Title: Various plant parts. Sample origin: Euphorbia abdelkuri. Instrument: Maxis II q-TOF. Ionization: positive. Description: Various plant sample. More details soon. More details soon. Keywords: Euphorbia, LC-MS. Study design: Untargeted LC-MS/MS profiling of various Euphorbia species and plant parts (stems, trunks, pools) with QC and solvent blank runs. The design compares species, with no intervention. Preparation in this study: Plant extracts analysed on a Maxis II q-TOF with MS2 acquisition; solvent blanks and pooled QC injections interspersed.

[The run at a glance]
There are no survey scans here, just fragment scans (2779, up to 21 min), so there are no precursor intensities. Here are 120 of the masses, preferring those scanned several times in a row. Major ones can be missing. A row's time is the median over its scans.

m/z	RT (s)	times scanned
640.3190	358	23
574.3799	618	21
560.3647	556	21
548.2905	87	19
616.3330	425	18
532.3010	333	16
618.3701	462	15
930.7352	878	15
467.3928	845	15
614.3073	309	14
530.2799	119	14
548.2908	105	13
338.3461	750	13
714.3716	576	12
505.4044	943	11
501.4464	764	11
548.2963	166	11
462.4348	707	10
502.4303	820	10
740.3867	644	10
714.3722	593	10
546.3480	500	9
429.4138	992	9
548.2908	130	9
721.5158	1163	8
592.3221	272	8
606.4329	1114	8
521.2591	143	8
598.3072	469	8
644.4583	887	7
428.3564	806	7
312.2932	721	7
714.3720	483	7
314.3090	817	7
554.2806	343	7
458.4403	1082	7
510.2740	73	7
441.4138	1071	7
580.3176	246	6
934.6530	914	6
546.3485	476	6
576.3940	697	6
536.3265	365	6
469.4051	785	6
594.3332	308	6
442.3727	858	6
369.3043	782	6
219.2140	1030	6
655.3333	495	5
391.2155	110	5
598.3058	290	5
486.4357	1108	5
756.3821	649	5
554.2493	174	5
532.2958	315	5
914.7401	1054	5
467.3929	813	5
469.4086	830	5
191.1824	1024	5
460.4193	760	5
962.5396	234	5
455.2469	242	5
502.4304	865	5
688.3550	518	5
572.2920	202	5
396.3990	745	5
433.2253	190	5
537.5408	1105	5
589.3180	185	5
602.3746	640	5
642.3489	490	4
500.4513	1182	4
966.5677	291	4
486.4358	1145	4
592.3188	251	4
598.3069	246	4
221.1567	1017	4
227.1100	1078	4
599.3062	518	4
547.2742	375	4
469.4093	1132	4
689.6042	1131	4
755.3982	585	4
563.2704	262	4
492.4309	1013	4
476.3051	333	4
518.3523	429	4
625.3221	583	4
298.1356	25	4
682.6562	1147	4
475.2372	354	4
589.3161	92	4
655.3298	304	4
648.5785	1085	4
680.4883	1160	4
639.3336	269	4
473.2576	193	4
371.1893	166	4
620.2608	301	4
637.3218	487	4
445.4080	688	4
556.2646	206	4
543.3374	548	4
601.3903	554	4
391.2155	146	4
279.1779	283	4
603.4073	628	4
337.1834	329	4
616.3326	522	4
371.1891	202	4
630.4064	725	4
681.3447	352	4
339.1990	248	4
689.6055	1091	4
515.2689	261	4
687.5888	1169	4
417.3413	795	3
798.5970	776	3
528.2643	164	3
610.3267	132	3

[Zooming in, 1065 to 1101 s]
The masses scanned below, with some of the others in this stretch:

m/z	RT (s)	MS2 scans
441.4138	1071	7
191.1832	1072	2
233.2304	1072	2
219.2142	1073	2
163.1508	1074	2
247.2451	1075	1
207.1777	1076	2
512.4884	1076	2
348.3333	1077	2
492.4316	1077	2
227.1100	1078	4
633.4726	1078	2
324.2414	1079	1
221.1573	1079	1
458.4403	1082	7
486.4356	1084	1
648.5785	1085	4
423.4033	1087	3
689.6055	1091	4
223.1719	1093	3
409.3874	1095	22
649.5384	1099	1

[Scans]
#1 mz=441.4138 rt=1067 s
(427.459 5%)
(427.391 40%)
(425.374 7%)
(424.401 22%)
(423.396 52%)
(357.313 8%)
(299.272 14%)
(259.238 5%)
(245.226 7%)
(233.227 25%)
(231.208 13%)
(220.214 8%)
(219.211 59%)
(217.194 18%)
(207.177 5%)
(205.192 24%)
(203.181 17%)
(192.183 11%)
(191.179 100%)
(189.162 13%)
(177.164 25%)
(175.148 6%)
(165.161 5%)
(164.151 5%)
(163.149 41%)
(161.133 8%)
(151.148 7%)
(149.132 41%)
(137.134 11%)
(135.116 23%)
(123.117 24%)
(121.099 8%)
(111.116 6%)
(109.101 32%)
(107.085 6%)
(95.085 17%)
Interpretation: C31H53O+; most likely C31H52O as [M+H]+. No structure assigned. (p = 0.91).
Annotated peaks:
  95.085 C7H11+
  107.085 C8H11+
  109.101 C8H13+
  111.116 C8H15+
  123.117 C9H15+
  135.116 C10H15+
  137.134 C10H17+
  149.132 C11H17+
  151.148 C11H19+
  161.133 C12H17+
  163.149 C12H19+
  175.148 C13H19+
  177.164 C13H21+
  189.162 C14H21+
  191.179 C14H23+
  203.181 C15H23+
  205.192 C15H25+
  217.194 C16H25+
  219.211 C16H27+
  231.208 C17H27+
  233.227 C17H29+
  245.226 C18H29+
  259.238 C19H31+
  299.272 C22H35+
  357.313 C25H41O+
  423.396 C31H51+
  425.374 C30H49O+
  427.391 C30H51O+

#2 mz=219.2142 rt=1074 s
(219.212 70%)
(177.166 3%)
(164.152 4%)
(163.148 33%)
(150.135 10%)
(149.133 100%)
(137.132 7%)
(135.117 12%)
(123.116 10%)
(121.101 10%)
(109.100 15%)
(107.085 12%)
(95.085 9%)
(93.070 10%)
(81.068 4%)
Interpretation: No confident formula. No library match.

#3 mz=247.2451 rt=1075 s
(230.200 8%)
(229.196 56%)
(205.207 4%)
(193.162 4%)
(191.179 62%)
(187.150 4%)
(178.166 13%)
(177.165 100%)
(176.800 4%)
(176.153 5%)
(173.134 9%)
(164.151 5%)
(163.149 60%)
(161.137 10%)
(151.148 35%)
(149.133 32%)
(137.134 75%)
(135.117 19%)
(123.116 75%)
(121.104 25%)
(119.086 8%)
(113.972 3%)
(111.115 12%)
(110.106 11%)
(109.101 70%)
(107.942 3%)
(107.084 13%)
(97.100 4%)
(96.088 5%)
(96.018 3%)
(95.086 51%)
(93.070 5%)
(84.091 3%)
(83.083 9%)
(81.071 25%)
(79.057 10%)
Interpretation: Ion formula probably C18H31+. (p = 0.74).
Annotated peaks:
  81.071 C6H9+
  93.070 C7H9+
  95.086 C7H11+
  97.100 C7H13+
  107.084 C8H11+
  109.101 C8H13+
  111.115 C8H15+
  119.086 C9H11+
  123.116 C9H15+
  135.117 C10H15+
  137.134 C10H17+
  149.133 C11H17+
  151.148 C11H19+
  163.149 C12H19+
  177.165 C13H21+
  191.179 C14H23+

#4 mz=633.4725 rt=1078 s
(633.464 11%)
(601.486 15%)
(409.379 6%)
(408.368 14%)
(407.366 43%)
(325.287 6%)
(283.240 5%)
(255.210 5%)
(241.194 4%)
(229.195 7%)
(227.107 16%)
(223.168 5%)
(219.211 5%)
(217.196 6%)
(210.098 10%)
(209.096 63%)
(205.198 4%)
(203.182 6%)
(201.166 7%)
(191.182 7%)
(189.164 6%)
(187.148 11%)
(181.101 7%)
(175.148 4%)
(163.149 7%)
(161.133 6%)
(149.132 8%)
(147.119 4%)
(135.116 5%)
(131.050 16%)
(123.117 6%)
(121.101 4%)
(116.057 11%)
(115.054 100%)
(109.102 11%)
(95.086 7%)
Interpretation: Small ions: 163.149 C12H19+, 123.117 C9H15+, 109.102 C8H13+, 95.086 C7H11+. No confident formula. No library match.

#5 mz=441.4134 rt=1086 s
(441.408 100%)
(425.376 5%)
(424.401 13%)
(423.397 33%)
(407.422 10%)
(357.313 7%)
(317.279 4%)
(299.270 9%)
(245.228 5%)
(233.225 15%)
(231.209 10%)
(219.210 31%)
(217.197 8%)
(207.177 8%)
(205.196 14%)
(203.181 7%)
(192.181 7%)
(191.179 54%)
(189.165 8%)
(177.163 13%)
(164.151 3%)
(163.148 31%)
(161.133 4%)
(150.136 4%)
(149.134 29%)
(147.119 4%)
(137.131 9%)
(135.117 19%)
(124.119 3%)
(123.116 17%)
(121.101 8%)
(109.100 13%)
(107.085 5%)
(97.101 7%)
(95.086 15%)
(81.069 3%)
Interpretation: Ion formula probably C31H53O+. (p = 0.61).
Annotated peaks:
  81.069 C6H9+
  95.086 C7H11+
  97.101 C7H13+
  107.085 C8H11+
  109.100 C8H13+
  121.101 C9H13+
  123.116 C9H15+
  135.117 C10H15+
  137.131 C10H17+
  149.134 C11H17+
  161.133 C12H17+
  163.148 C12H19+
  177.163 C13H21+
  189.165 C14H21+
  191.179 C14H23+
  203.181 C15H23+
  205.196 C15H25+
  219.210 C16H27+
  231.209 C17H27+
  233.225 C17H29+
  245.228 C18H29+
  299.270 C22H35+
  357.313 C25H41O+
  423.397 C31H51+
  425.376 C30H49O+
  441.408 C31H53O+ precursor

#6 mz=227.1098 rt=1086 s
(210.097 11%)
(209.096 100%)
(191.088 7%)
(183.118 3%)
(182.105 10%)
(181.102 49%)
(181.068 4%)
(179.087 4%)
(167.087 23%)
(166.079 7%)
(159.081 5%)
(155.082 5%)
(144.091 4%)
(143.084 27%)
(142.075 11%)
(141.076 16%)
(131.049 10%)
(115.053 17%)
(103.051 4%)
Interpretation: Likely calcium adduct ion: CaC14H19+. (p = 0.55)

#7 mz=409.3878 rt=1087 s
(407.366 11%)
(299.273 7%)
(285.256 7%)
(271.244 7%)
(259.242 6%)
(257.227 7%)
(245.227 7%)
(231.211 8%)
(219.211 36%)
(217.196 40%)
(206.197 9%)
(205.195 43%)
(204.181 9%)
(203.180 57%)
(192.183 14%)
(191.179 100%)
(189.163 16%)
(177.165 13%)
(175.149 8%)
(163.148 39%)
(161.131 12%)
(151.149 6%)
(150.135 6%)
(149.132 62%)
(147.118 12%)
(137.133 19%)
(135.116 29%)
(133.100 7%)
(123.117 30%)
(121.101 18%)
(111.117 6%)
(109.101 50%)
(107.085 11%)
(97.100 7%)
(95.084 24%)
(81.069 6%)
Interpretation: Composition C30H49+; not identified further. A better scan would help confirm this. (p = 0.92).
Annotated peaks:
  81.069 C6H9+
  95.084 C7H11+
  97.100 C7H13+
  107.085 C8H11+
  109.101 C8H13+
  111.117 C8H15+
  121.101 C9H13+
  123.117 C9H15+
  133.100 C10H13+
  135.116 C10H15+
  137.133 C10H17+
  147.118 C11H15+
  149.132 C11H17+
  151.149 C11H19+
  161.131 C12H17+
  163.148 C12H19+
  175.149 C13H19+
  177.165 C13H21+
  189.163 C14H21+
  191.179 C14H23+
  203.180 C15H23+
  205.195 C15H25+
  217.196 C16H25+
  219.211 C16H27+
  231.211 C17H27+
  245.227 C18H29+
  257.227 C19H29+
  259.242 C19H31+
  271.244 C20H31+
  285.256 C21H33+
  299.273 C22H35+

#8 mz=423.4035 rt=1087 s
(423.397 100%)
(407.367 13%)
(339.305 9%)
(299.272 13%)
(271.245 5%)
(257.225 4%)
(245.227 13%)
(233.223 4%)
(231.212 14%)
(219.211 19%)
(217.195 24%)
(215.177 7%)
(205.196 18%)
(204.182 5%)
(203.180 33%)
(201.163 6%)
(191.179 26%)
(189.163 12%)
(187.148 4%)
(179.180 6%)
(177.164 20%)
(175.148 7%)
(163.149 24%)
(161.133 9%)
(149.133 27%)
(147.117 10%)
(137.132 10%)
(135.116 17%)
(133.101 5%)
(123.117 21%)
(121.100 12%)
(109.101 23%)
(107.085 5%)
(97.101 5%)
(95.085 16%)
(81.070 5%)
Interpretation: Ion formula probably C31H51+. (p = 0.81).
Annotated peaks:
  81.070 C6H9+
  95.085 C7H11+
  97.101 C7H13+
  107.085 C8H11+
  109.101 C8H13+
  121.100 C9H13+
  123.117 C9H15+
  133.101 C10H13+
  135.116 C10H15+
  137.132 C10H17+
  147.117 C11H15+
  149.133 C11H17+
  161.133 C12H17+
  163.149 C12H19+
  175.148 C13H19+
  177.164 C13H21+
  179.180 C13H23+
  187.148 C14H19+
  189.163 C14H21+
  191.179 C14H23+
  201.163 C15H21+
  203.180 C15H23+
  205.196 C15H25+
  215.177 C16H23+
  217.195 C16H25+
  219.211 C16H27+
  231.212 C17H27+
  233.223 C17H29+
  245.227 C18H29+
  257.225 C19H29+
  271.245 C20H31+
  299.272 C22H35+
  339.305 C25H39+
  407.367 C30H47+
  423.397 C31H51+ precursor

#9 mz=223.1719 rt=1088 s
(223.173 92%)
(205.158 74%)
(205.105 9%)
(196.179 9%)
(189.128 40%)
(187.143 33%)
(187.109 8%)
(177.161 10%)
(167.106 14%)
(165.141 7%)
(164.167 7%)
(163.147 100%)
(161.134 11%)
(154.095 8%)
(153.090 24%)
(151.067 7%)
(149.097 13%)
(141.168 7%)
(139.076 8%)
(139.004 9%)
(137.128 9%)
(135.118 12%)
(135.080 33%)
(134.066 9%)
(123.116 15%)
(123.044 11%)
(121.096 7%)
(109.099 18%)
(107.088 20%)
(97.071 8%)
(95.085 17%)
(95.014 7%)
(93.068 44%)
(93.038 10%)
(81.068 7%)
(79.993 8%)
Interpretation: Small ions: 135.118 C10H15+. No confident formula. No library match.

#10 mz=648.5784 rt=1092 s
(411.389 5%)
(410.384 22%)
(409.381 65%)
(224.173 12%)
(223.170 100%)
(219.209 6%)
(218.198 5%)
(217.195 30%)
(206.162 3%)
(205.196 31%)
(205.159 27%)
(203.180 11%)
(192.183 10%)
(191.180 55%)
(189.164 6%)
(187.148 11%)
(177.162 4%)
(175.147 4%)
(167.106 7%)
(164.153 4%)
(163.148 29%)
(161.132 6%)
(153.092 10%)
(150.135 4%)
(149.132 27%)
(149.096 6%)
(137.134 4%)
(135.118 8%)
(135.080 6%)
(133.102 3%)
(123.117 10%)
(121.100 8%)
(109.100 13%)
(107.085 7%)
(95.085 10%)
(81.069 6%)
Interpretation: Ion formula probably C44H74NO2+. (p = 0.65).
Annotated peaks:
  81.069 C6H9+
  95.085 C7H11+
  107.085 C8H11+
  109.100 C8H13+
  121.100 C9H13+
  123.117 C9H15+
  135.080 C9H11O+
  135.118 C10H15+
  149.096 C10H13O+
  149.132 C11H17+
  153.092 C9H13O2+
  161.132 C12H17+
  163.148 C12H19+
  167.106 C10H15O2+
  175.147 C13H19+
  177.162 C13H21+
  187.148 C14H19+
  189.164 C14H21+
  191.180 C14H23+
  203.180 C15H23+
  205.159 C14H21O+
  205.196 C15H25+
  217.195 C16H25+
  219.209 C16H27+
  223.170 C14H23O2+
  409.381 C30H49+

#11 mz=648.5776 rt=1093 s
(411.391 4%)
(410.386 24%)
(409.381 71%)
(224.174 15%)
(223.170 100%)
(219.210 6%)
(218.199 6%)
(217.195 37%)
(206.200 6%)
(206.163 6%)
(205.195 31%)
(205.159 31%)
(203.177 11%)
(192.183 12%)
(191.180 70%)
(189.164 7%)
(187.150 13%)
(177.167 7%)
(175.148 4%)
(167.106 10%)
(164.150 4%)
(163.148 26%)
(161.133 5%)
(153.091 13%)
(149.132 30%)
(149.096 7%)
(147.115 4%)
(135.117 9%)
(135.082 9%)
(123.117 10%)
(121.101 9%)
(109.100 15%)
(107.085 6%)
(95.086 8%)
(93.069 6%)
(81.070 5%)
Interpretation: Ion formula probably C44H74NO2+. (p = 0.65).
Annotated peaks:
  81.070 C6H9+
  93.069 C7H9+
  95.086 C7H11+
  107.085 C8H11+
  109.100 C8H13+
  121.101 C9H13+
  123.117 C9H15+
  135.082 C9H11O+
  135.117 C10H15+
  149.096 C10H13O+
  149.132 C11H17+
  153.091 C9H13O2+
  161.133 C12H17+
  163.148 C12H19+
  167.106 C10H15O2+
  187.150 C14H19+
  189.164 C14H21+
  191.180 C14H23+
  203.177 C15H23+
  205.159 C14H21O+
  205.195 C15H25+
  217.195 C16H25+
  219.210 C16H27+
  223.170 C14H23O2+
  409.381 C30H49+

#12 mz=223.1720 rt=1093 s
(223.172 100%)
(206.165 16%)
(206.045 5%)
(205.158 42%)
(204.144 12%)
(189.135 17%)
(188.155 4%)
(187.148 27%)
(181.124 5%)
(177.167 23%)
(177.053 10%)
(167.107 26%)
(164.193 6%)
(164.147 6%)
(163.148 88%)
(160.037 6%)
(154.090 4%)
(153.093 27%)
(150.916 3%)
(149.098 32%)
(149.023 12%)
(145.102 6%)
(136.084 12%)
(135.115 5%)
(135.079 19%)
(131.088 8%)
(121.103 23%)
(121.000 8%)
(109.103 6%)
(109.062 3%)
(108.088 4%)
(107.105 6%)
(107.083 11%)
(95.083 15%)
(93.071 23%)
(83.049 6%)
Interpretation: Mass differences fit CH2O2 to 177.167. Small ions: 163.148 C12H19+, 93.071 C7H9+. No confident formula. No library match.

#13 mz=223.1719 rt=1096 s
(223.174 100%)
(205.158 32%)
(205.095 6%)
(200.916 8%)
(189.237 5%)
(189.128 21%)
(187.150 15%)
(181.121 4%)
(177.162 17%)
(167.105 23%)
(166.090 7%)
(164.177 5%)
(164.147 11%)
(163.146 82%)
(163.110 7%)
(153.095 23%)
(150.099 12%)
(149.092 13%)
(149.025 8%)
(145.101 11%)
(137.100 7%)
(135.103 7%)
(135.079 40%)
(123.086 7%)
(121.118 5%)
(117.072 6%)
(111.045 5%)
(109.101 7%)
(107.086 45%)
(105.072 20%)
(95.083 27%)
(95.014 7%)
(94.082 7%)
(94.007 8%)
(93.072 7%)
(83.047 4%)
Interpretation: Mass differences fit 2 H2O to 187.150. Small ions: 107.086 C8H11+. No confident formula. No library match.

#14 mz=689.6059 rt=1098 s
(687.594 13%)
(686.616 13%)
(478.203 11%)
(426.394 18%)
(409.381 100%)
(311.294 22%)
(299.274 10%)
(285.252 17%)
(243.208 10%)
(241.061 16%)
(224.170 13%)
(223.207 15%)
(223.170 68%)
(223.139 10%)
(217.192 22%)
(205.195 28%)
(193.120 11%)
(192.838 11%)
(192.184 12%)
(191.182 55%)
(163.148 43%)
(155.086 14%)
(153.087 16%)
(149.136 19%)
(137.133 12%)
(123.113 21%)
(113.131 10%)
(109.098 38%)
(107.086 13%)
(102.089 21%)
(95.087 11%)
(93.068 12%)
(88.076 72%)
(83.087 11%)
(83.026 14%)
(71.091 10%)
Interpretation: Small ions: 137.133 C10H17+, 113.131 C8H17+, 107.086 C8H11+, 95.087 C7H11+, 88.076 C4H10NO+, 83.087 C6H11+, 83.026 C3H3N2O+. No confident formula. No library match.

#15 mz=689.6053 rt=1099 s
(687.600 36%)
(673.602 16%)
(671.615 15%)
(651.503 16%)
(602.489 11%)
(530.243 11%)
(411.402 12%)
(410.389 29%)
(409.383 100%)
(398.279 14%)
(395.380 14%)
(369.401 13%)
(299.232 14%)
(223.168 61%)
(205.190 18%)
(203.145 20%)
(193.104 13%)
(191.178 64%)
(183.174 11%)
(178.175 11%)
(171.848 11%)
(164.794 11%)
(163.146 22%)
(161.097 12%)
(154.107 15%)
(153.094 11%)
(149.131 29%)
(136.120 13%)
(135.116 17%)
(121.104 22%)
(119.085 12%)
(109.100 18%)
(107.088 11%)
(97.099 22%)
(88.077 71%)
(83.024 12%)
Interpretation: Ion formula probably C44H81O5+. Much of the strong signal is not assigned to this ion.

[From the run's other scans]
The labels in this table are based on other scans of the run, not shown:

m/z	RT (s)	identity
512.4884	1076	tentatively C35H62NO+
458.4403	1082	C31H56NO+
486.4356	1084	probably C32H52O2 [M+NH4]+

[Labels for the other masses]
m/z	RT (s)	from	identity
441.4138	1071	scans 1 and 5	probably C31H52O [M+H]+
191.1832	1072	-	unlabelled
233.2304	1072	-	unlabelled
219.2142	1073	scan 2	unlabelled
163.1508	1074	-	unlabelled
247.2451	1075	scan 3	tentatively C18H31+
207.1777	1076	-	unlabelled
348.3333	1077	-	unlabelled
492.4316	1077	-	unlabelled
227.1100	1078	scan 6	probably a calcium adduct ion
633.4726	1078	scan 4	unlabelled
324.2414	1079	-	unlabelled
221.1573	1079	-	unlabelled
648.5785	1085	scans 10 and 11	tentatively C44H74NO2+
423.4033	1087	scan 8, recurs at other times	tentatively C31H51+ (perhaps background, or a peak's tail)
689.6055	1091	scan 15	tentatively C44H81O5+ (the spectrum may be mixed)
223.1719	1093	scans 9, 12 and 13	unlabelled
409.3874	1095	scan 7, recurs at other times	probably C30H49+ (perhaps background, or a peak's tail)
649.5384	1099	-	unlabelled